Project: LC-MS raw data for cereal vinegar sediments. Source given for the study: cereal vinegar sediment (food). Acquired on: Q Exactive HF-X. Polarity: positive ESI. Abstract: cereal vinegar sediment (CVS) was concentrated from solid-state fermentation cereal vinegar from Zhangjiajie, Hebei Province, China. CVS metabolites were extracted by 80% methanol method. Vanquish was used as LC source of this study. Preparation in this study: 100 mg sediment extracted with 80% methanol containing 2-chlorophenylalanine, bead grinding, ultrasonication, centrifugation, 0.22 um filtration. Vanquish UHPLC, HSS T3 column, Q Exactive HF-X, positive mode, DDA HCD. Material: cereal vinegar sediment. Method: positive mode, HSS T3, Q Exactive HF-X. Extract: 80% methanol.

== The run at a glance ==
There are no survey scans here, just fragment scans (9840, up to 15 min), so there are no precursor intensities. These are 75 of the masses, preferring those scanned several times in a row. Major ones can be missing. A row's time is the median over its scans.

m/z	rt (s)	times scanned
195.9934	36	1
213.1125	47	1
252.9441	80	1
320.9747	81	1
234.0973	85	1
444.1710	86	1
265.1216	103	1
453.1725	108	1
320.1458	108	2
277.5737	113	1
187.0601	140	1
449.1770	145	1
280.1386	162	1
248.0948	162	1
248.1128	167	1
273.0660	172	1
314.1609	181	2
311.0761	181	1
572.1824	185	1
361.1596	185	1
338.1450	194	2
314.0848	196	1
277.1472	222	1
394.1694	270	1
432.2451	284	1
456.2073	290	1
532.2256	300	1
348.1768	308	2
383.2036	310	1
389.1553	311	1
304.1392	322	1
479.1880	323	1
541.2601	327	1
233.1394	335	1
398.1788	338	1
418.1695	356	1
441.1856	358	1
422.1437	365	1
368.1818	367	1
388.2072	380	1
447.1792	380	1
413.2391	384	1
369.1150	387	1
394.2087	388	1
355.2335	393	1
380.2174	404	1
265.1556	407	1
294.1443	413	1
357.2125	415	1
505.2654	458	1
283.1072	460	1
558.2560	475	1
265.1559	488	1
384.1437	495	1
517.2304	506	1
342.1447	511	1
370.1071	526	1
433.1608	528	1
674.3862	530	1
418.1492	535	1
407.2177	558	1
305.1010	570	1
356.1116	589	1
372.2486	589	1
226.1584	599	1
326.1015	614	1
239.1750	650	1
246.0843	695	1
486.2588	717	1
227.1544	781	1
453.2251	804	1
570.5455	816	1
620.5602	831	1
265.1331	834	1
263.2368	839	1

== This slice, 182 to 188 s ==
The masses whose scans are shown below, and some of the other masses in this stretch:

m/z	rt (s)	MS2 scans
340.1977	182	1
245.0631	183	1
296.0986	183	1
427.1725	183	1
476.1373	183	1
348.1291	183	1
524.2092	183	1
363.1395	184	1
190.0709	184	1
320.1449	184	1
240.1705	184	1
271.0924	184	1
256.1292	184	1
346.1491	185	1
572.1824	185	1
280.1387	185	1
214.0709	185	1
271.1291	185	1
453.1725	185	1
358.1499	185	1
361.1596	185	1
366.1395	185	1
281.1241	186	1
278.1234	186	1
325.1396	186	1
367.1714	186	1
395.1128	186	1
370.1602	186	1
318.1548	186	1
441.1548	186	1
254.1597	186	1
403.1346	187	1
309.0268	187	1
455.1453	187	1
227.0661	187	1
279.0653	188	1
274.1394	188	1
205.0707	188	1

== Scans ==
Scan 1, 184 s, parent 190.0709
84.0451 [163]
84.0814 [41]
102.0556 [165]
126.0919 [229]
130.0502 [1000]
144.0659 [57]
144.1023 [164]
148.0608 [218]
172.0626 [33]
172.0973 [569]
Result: [M+H]+ of C7H11NO5; best candidate, uncertain: N-acetyl-dl-glutamic acid, CC(=O)NC(CCC(=O)O)C(=O)O. Likely class: Carboxylic acids and derivatives.
Possible structures for C7H11NO5 [M+H]+ (probability):
  N-acetyl-dl-glutamic acid, CC(=O)NC(CCC(=O)O)C(=O)O 0.57
  other 0.43
Peak formulas, by exact mass:
  148.0608 C5H10NO4+ loss of C2H2O
  144.0659 C6H10NO3+ loss of CH2O2
  130.0502 C5H8NO3+ loss of C2H4O2
  102.0556 C4H8NO2+ loss of C3H4O3
  84.0814 C5H10N+
  84.0451 C4H6NO+

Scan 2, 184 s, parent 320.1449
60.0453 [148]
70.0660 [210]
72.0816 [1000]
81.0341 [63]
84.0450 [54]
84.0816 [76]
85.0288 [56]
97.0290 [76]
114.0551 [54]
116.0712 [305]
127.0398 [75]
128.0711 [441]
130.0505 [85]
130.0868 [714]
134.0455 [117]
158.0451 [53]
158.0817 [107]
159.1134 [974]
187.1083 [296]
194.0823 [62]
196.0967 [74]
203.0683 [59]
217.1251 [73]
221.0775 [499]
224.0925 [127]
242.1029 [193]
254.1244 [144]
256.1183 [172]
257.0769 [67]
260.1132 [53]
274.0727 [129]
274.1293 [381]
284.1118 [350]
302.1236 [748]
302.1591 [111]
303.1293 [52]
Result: [M+H]+ of C12H21N3O7; a weak lead is Val-Ser-Asp, CC(C)C(N)C(=O)NC(CO)C(=O)NC(CC(=O)O)C(=O)O or something close to it. Likely class: Polypeptides.
Possible structures for C12H21N3O7 [M+H]+ (probability):
  Val-Ser-Asp, CC(C)C(N)C(=O)NC(CO)C(=O)NC(CC(=O)O)C(=O)O 0.16
  other 0.84
Peak formulas, by exact mass:
  260.1132 C11H18NO6+ loss of CH4N2O
  254.1244 C9H20NO7+ loss of C3H2N2
  242.1029 C11H16NO5+ loss of CH6N2O2
  224.0925 C11H14NO4+
  221.0775 C7H13N2O6+ loss of C5H9NO
  194.0823 C10H12NO3+
  187.1083 C8H15N2O3+
  159.1134 C7H15N2O2+
  158.0817 C7H12NO3+
  158.0451 C6H8NO4+
  134.0455 C4H8NO4+
  130.0868 C6H12NO2+
  130.0505 C5H8NO3+
  128.0711 C6H10NO2+
  127.0398 C6H7O3+
  116.0712 C5H10NO2+
  114.0551 C5H8NO2+
  97.0290 C5H5O2+
  85.0288 C4H5O2+
  84.0816 C5H10N+
  84.0450 C4H6NO+
  81.0341 C5H5O+
  72.0816 C4H10N+
  70.0660 C4H8N+
  60.0453 C2H6NO+

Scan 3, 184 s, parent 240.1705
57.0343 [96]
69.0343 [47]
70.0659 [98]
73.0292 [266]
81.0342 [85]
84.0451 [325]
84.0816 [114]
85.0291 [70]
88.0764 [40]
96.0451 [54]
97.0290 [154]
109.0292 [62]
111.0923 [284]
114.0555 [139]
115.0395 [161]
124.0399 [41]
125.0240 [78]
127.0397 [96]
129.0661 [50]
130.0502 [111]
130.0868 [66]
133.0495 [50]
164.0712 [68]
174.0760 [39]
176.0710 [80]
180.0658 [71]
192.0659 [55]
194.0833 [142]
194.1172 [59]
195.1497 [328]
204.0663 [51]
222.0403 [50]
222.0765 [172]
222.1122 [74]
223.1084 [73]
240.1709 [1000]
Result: Precursor loses CH3NO to 195.1497. By mass alone: 130.0868 C6H12NO2+, 129.0661 C5H9N2O2+, 124.0399 C6H6NO2+, 114.0555 C5H8NO2+, 111.0923 C6H11N2+, 109.0292 C6H5O2+, 97.0290 C5H5O2+, 96.0451 C5H6NO+, 88.0764 C4H10NO+, 85.0291 C4H5O2+, 84.0816 C5H10N+, 84.0451 C4H6NO+, 81.0342 C5H5O+, 73.0292 C3H5O2+, 70.0659 C4H8N+, 69.0343 C4H5O+, 57.0343 C3H5O+. Commonly read as 84.0816 (lysine or pipecolate immonium), 84.0451 (glutamate or glutamine fragment), 70.0659 (proline immonium), though other structures fit. Tentative formulas, best first: C12H22N3O2+, score 0.44.

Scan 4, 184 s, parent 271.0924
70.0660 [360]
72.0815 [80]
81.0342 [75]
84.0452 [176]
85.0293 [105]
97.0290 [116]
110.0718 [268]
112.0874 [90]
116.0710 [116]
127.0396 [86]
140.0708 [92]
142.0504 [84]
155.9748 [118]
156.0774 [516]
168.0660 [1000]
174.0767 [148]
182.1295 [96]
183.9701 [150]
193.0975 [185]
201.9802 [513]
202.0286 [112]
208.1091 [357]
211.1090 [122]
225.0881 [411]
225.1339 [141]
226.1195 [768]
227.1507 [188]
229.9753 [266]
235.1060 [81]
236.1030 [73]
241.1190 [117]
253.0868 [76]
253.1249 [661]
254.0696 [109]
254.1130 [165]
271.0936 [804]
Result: Ion formula probably C11H15N2O6+.

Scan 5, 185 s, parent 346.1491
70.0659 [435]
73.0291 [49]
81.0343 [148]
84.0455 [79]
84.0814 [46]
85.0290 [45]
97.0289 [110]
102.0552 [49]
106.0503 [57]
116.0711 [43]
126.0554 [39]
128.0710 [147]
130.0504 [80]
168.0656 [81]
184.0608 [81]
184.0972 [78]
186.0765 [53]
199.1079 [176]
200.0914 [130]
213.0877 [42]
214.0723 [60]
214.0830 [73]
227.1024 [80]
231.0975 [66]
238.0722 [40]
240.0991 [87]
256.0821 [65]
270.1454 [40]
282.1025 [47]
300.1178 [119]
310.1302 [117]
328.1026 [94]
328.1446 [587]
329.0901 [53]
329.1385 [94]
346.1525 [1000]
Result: Ion formula probably C15H24NO8+. May be an in-source fragment.

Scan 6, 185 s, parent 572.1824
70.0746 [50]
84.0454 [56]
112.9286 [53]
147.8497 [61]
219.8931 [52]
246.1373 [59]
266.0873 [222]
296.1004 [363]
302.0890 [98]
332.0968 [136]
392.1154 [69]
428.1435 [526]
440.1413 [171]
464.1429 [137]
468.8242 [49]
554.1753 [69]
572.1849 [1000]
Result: Precursor loses H2O to 554.1753, C5H8O4 to 440.1413.

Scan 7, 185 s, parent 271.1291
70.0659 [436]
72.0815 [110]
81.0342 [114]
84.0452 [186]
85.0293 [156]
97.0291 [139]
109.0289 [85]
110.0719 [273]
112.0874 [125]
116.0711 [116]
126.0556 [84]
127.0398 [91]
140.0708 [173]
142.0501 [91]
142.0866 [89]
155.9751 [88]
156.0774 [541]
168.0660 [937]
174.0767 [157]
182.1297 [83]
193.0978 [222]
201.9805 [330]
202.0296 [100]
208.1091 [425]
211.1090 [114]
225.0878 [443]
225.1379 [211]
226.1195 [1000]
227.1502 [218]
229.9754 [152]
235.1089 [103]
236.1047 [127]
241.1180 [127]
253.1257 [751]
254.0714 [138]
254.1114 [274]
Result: Precursor loses 2 H2O to 235.1089, C2H6O to 225.0878, C2H4O2 to 211.1090. By mass alone: 168.0660 C8H10NO3+, 142.0866 C7H12NO2+, 142.0501 C6H8NO3+, 140.0708 C7H10NO2+, 127.0398 C6H7O3+, 126.0556 C6H8NO2+, 116.0711 C5H10NO2+, 112.0874 C5H10N3+, 110.0719 C5H8N3+, 109.0289 C6H5O2+, 97.0291 C5H5O2+, 85.0293 C4H5O2+, 84.0452 C4H6NO+, 81.0342 C5H5O+, 72.0815 C4H10N+, 70.0659 C4H8N+. Commonly read as 110.0719 (histidine immonium), 84.0452 (glutamate or glutamine fragment), 70.0659 (proline immonium), though other structures fit.

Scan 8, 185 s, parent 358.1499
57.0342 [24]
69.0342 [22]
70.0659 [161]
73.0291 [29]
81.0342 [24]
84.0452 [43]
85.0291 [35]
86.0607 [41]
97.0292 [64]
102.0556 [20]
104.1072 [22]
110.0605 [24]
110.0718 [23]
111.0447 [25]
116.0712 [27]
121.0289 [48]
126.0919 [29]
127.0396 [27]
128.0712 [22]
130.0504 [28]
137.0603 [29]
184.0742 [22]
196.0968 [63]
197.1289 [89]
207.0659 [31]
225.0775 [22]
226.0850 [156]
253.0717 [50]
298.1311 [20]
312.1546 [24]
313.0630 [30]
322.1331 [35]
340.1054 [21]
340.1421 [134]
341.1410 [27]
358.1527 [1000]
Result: Ion formula probably C16H24NO8+. This scan alone may not settle the call.
Peak formulas, by exact mass:
  358.1527 C16H24NO8+ precursor
  253.0717 C12H13O6+
  226.0850 C11H14O5+•
  225.0775 C11H13O5+
  207.0659 C11H11O4+
  196.0968 C10H14NO3+
  137.0603 C8H9O2+
  130.0504 C5H8NO3+
  128.0712 C6H10NO2+
  127.0396 C6H7O3+
  126.0919 C7H12NO+
  121.0289 C7H5O2+
  116.0712 C5H10NO2+
  111.0447 C6H7O2+
  110.0605 C6H8NO+
  104.1072 C5H14NO+
  102.0556 C4H8NO2+
  97.0292 C5H5O2+
  86.0607 C4H8NO+
  85.0291 C4H5O2+
  84.0452 C4H6NO+
  81.0342 C5H5O+
  73.0291 C3H5O2+
  70.0659 C4H8N+
  69.0342 C4H5O+
  57.0342 C3H5O+

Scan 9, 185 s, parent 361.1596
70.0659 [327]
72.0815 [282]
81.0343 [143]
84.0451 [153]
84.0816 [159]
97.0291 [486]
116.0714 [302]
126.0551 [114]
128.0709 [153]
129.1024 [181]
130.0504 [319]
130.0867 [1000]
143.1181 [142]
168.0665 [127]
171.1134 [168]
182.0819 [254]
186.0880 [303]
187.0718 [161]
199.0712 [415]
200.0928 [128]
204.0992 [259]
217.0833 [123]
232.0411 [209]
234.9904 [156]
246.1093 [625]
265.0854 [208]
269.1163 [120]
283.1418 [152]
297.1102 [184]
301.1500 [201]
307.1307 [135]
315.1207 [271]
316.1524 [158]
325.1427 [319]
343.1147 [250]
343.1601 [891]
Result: By mass alone: 171.1134 C8H15N2O2+, 168.0665 C8H10NO3+, 143.1181 C7H15N2O+, 130.0867 C6H12NO2+, 130.0504 C5H8NO3+, 129.1024 C6H13N2O+, 128.0709 C6H10NO2+, 126.0551 C6H8NO2+, 116.0714 C5H10NO2+, 97.0291 C5H5O2+, 84.0816 C5H10N+, 84.0451 C4H6NO+, 81.0343 C5H5O+, 72.0815 C4H10N+, 70.0659 C4H8N+. Commonly read as 84.0816 (lysine or pipecolate immonium), 84.0451 (glutamate or glutamine fragment), 70.0659 (proline immonium), though other structures fit.

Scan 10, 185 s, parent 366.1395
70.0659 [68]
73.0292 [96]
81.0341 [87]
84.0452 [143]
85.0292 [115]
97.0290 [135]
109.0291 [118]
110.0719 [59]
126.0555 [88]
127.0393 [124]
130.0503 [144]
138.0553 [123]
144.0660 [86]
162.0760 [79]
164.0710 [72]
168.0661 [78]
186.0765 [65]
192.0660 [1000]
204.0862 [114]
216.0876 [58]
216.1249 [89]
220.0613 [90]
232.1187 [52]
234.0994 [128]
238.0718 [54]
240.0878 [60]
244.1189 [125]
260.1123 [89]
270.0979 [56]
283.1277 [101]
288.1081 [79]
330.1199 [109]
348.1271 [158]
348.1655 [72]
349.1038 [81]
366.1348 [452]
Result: Ion C14H24NO10+, likely [M+H]+ of C14H23NO10; structure open.
Peak formulas, by exact mass:
  330.1199 C14H20NO8+ loss of 2 H2O
  270.0979 C12H16NO6+
  244.1189 C11H18NO5+
  240.0878 C11H14NO5+
  238.0718 C11H12NO5+
  232.1187 C10H18NO5+
  220.0613 C11H10NO4+
  216.1249 C10H18NO4+
  216.0876 C9H14NO5+
  192.0660 C10H10NO3+
  186.0765 C8H12NO4+
  168.0661 C8H10NO3+
  164.0710 C9H10NO2+
  162.0760 C6H12NO4+
  144.0660 C6H10NO3+
  138.0553 C7H8NO2+
  130.0503 C5H8NO3+
  127.0393 C6H7O3+
  126.0555 C6H8NO2+
  109.0291 C6H5O2+
  97.0290 C5H5O2+
  85.0292 C4H5O2+
  84.0452 C4H6NO+
  81.0341 C5H5O+
  73.0292 C3H5O2+
  70.0659 C4H8N+

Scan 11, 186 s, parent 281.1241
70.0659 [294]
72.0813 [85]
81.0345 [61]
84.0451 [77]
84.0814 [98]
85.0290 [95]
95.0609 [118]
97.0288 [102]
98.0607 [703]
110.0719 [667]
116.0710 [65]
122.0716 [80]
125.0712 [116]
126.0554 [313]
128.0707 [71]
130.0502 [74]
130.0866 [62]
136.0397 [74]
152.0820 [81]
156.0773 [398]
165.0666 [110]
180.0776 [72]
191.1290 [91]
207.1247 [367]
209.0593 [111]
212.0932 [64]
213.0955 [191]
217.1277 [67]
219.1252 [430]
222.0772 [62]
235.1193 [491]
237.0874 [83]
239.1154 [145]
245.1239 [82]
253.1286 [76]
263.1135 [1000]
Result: Precursor loses C2H2O to 239.1154, CH2O2 to 235.1193, C2H2O3 to 207.1247. By mass alone: 156.0773 C6H10N3O2+, 130.0866 C6H12NO2+, 130.0502 C5H8NO3+, 128.0707 C6H10NO2+, 126.0554 C6H8NO2+, 125.0712 C6H9N2O+, 122.0716 C6H8N3+, 116.0710 C5H10NO2+, 110.0719 C5H8N3+, 98.0607 C5H8NO+, 95.0609 C5H7N2+, 85.0290 C4H5O2+, 84.0814 C5H10N+, 84.0451 C4H6NO+, 72.0813 C4H10N+, 70.0659 C4H8N+. Commonly read as 110.0719 (histidine immonium), 70.0659 (proline immonium), though other structures fit.

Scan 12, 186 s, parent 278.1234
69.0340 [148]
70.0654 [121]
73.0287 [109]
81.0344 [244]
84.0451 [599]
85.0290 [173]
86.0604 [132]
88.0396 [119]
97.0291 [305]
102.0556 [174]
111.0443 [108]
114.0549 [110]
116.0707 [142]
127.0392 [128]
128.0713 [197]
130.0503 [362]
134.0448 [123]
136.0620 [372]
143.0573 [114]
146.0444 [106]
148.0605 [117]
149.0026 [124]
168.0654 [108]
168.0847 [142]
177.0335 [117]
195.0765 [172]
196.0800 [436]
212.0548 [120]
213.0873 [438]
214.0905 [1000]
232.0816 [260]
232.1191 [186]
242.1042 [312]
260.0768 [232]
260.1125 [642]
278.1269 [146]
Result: Ion formula probably C11H20NO7+.
Peak formulas, by exact mass:
  278.1269 C11H20NO7+ precursor
  242.1042 C11H16NO5+ loss of 2 H2O
  232.1191 C10H18NO5+ loss of CH2O2
  168.0654 C8H10NO3+
  148.0605 C5H10NO4+
  136.0620 C4H10NO4+
  134.0448 C4H8NO4+
  130.0503 C5H8NO3+
  128.0713 C6H10NO2+
  127.0392 C6H7O3+
  116.0707 C5H10NO2+
  114.0549 C5H8NO2+
  111.0443 C6H7O2+
  102.0556 C4H8NO2+
  97.0291 C5H5O2+
  88.0396 C3H6NO2+
  86.0604 C4H8NO+
  85.0290 C4H5O2+
  84.0451 C4H6NO+
  81.0344 C5H5O+
  73.0287 C3H5O2+
  70.0654 C4H8N+
  69.0340 C4H5O+

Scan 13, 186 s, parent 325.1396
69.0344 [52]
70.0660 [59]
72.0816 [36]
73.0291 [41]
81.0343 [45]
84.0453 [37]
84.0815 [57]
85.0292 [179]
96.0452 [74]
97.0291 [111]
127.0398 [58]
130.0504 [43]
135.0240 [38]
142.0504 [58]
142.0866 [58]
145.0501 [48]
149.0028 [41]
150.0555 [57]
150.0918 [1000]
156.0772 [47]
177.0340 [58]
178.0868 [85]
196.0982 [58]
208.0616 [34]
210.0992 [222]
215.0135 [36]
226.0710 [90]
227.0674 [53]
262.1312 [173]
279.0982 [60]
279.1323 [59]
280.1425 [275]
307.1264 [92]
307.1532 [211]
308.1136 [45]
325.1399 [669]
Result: Ion C15H21N2O6+, likely [M+H]+ of C15H20N2O6; structure open. Likely class: Carboxylic acids and derivatives.
Peak formulas, by exact mass:
  325.1399 C15H21N2O6+ precursor
  308.1136 C15H18NO6+ loss of NH3
  280.1425 C14H20N2O4+•
  279.0982 C13H15N2O5+ loss of C2H6O
  227.0674 C9H11N2O5+ loss of C6H10O
  226.0710 C10H12NO5+ loss of C5H9NO
  210.0992 C7H16NO6+
  196.0982 C10H14NO3+
  178.0868 C10H12NO2+
  150.0918 C9H12NO+
  150.0555 C8H8NO2+
  145.0501 C6H9O4+
  142.0866 C7H12NO2+
  142.0504 C6H8NO3+
  130.0504 C5H8NO3+
  127.0398 C6H7O3+
  97.0291 C5H5O2+
  96.0452 C5H6NO+
  85.0292 C4H5O2+
  84.0815 C5H10N+
  81.0343 C5H5O+
  73.0291 C3H5O2+
  70.0660 C4H8N+
  69.0344 C4H5O+

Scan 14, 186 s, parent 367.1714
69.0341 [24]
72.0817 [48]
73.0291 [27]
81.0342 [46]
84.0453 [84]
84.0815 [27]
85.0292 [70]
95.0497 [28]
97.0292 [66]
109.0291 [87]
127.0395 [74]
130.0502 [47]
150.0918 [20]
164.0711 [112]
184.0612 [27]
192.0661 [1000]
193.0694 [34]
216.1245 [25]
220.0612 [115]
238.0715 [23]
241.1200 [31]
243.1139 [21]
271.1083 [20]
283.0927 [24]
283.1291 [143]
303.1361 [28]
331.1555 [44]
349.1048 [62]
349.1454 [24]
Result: Ion formula probably C14H27N2O9+. This ion alone may not settle the call.
Peak formulas, by exact mass:
  220.0612 C11H10NO4+
  192.0661 C10H10NO3+
  164.0711 C9H10NO2+
  130.0502 C5H8NO3+
  127.0395 C6H7O3+
  109.0291 C6H5O2+
  97.0292 C5H5O2+
  85.0292 C4H5O2+
  84.0453 C4H6NO+
  81.0342 C5H5O+
  72.0817 C4H10N+

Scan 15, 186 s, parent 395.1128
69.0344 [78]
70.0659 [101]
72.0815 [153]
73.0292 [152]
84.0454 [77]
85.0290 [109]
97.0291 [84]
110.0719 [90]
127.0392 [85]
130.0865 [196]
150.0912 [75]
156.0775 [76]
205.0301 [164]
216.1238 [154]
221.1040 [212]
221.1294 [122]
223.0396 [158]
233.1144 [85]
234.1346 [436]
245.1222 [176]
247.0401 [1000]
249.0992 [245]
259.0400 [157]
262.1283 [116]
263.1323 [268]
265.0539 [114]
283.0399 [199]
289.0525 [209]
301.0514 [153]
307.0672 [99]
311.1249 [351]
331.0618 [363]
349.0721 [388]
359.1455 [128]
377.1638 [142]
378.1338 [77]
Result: Precursor loses C2H6O to 349.0721. By mass alone: 156.0775 C6H10N3O2+, 130.0865 C6H12NO2+, 127.0392 C6H7O3+, 110.0719 C5H8N3+, 97.0291 C5H5O2+, 85.0290 C4H5O2+, 73.0292 C3H5O2+, 72.0815 C4H10N+, 70.0659 C4H8N+.

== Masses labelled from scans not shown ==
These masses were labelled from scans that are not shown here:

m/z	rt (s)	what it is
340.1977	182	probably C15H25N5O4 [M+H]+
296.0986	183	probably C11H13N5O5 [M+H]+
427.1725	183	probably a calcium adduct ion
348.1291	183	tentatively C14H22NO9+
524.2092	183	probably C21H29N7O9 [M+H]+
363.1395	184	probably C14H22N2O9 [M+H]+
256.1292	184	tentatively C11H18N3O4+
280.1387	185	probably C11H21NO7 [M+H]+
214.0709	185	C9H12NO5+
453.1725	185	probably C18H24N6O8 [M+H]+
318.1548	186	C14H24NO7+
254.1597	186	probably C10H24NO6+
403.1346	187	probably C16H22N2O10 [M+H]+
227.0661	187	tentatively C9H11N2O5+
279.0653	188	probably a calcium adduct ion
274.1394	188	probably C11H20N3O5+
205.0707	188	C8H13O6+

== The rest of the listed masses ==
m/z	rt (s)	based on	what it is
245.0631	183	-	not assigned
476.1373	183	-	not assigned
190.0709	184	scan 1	tentatively N-acetyl-dl-glutamic acid, C7H11NO5 [M+H]+
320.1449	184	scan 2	tentatively Val-Ser-Asp or an isomer, C12H21N3O7 [M+H]+
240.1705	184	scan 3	not assigned
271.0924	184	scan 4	tentatively C11H15N2O6+
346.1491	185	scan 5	tentatively C15H24NO8+
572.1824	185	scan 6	not assigned
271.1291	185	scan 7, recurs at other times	not assigned (perhaps background, or a peak's tail)
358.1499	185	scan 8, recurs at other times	tentatively C16H24NO8+ (perhaps background, or a peak's tail)
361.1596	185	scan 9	not assigned
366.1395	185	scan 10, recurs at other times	probably C14H23NO10 [M+H]+ (perhaps background, or a peak's tail)
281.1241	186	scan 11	not assigned
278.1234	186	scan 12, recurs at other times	tentatively C11H20NO7+ (perhaps background, or a peak's tail)
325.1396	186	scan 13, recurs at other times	probably C15H20N2O6 [M+H]+ (perhaps background, or a peak's tail)
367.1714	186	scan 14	tentatively C14H27N2O9+
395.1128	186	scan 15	not assigned
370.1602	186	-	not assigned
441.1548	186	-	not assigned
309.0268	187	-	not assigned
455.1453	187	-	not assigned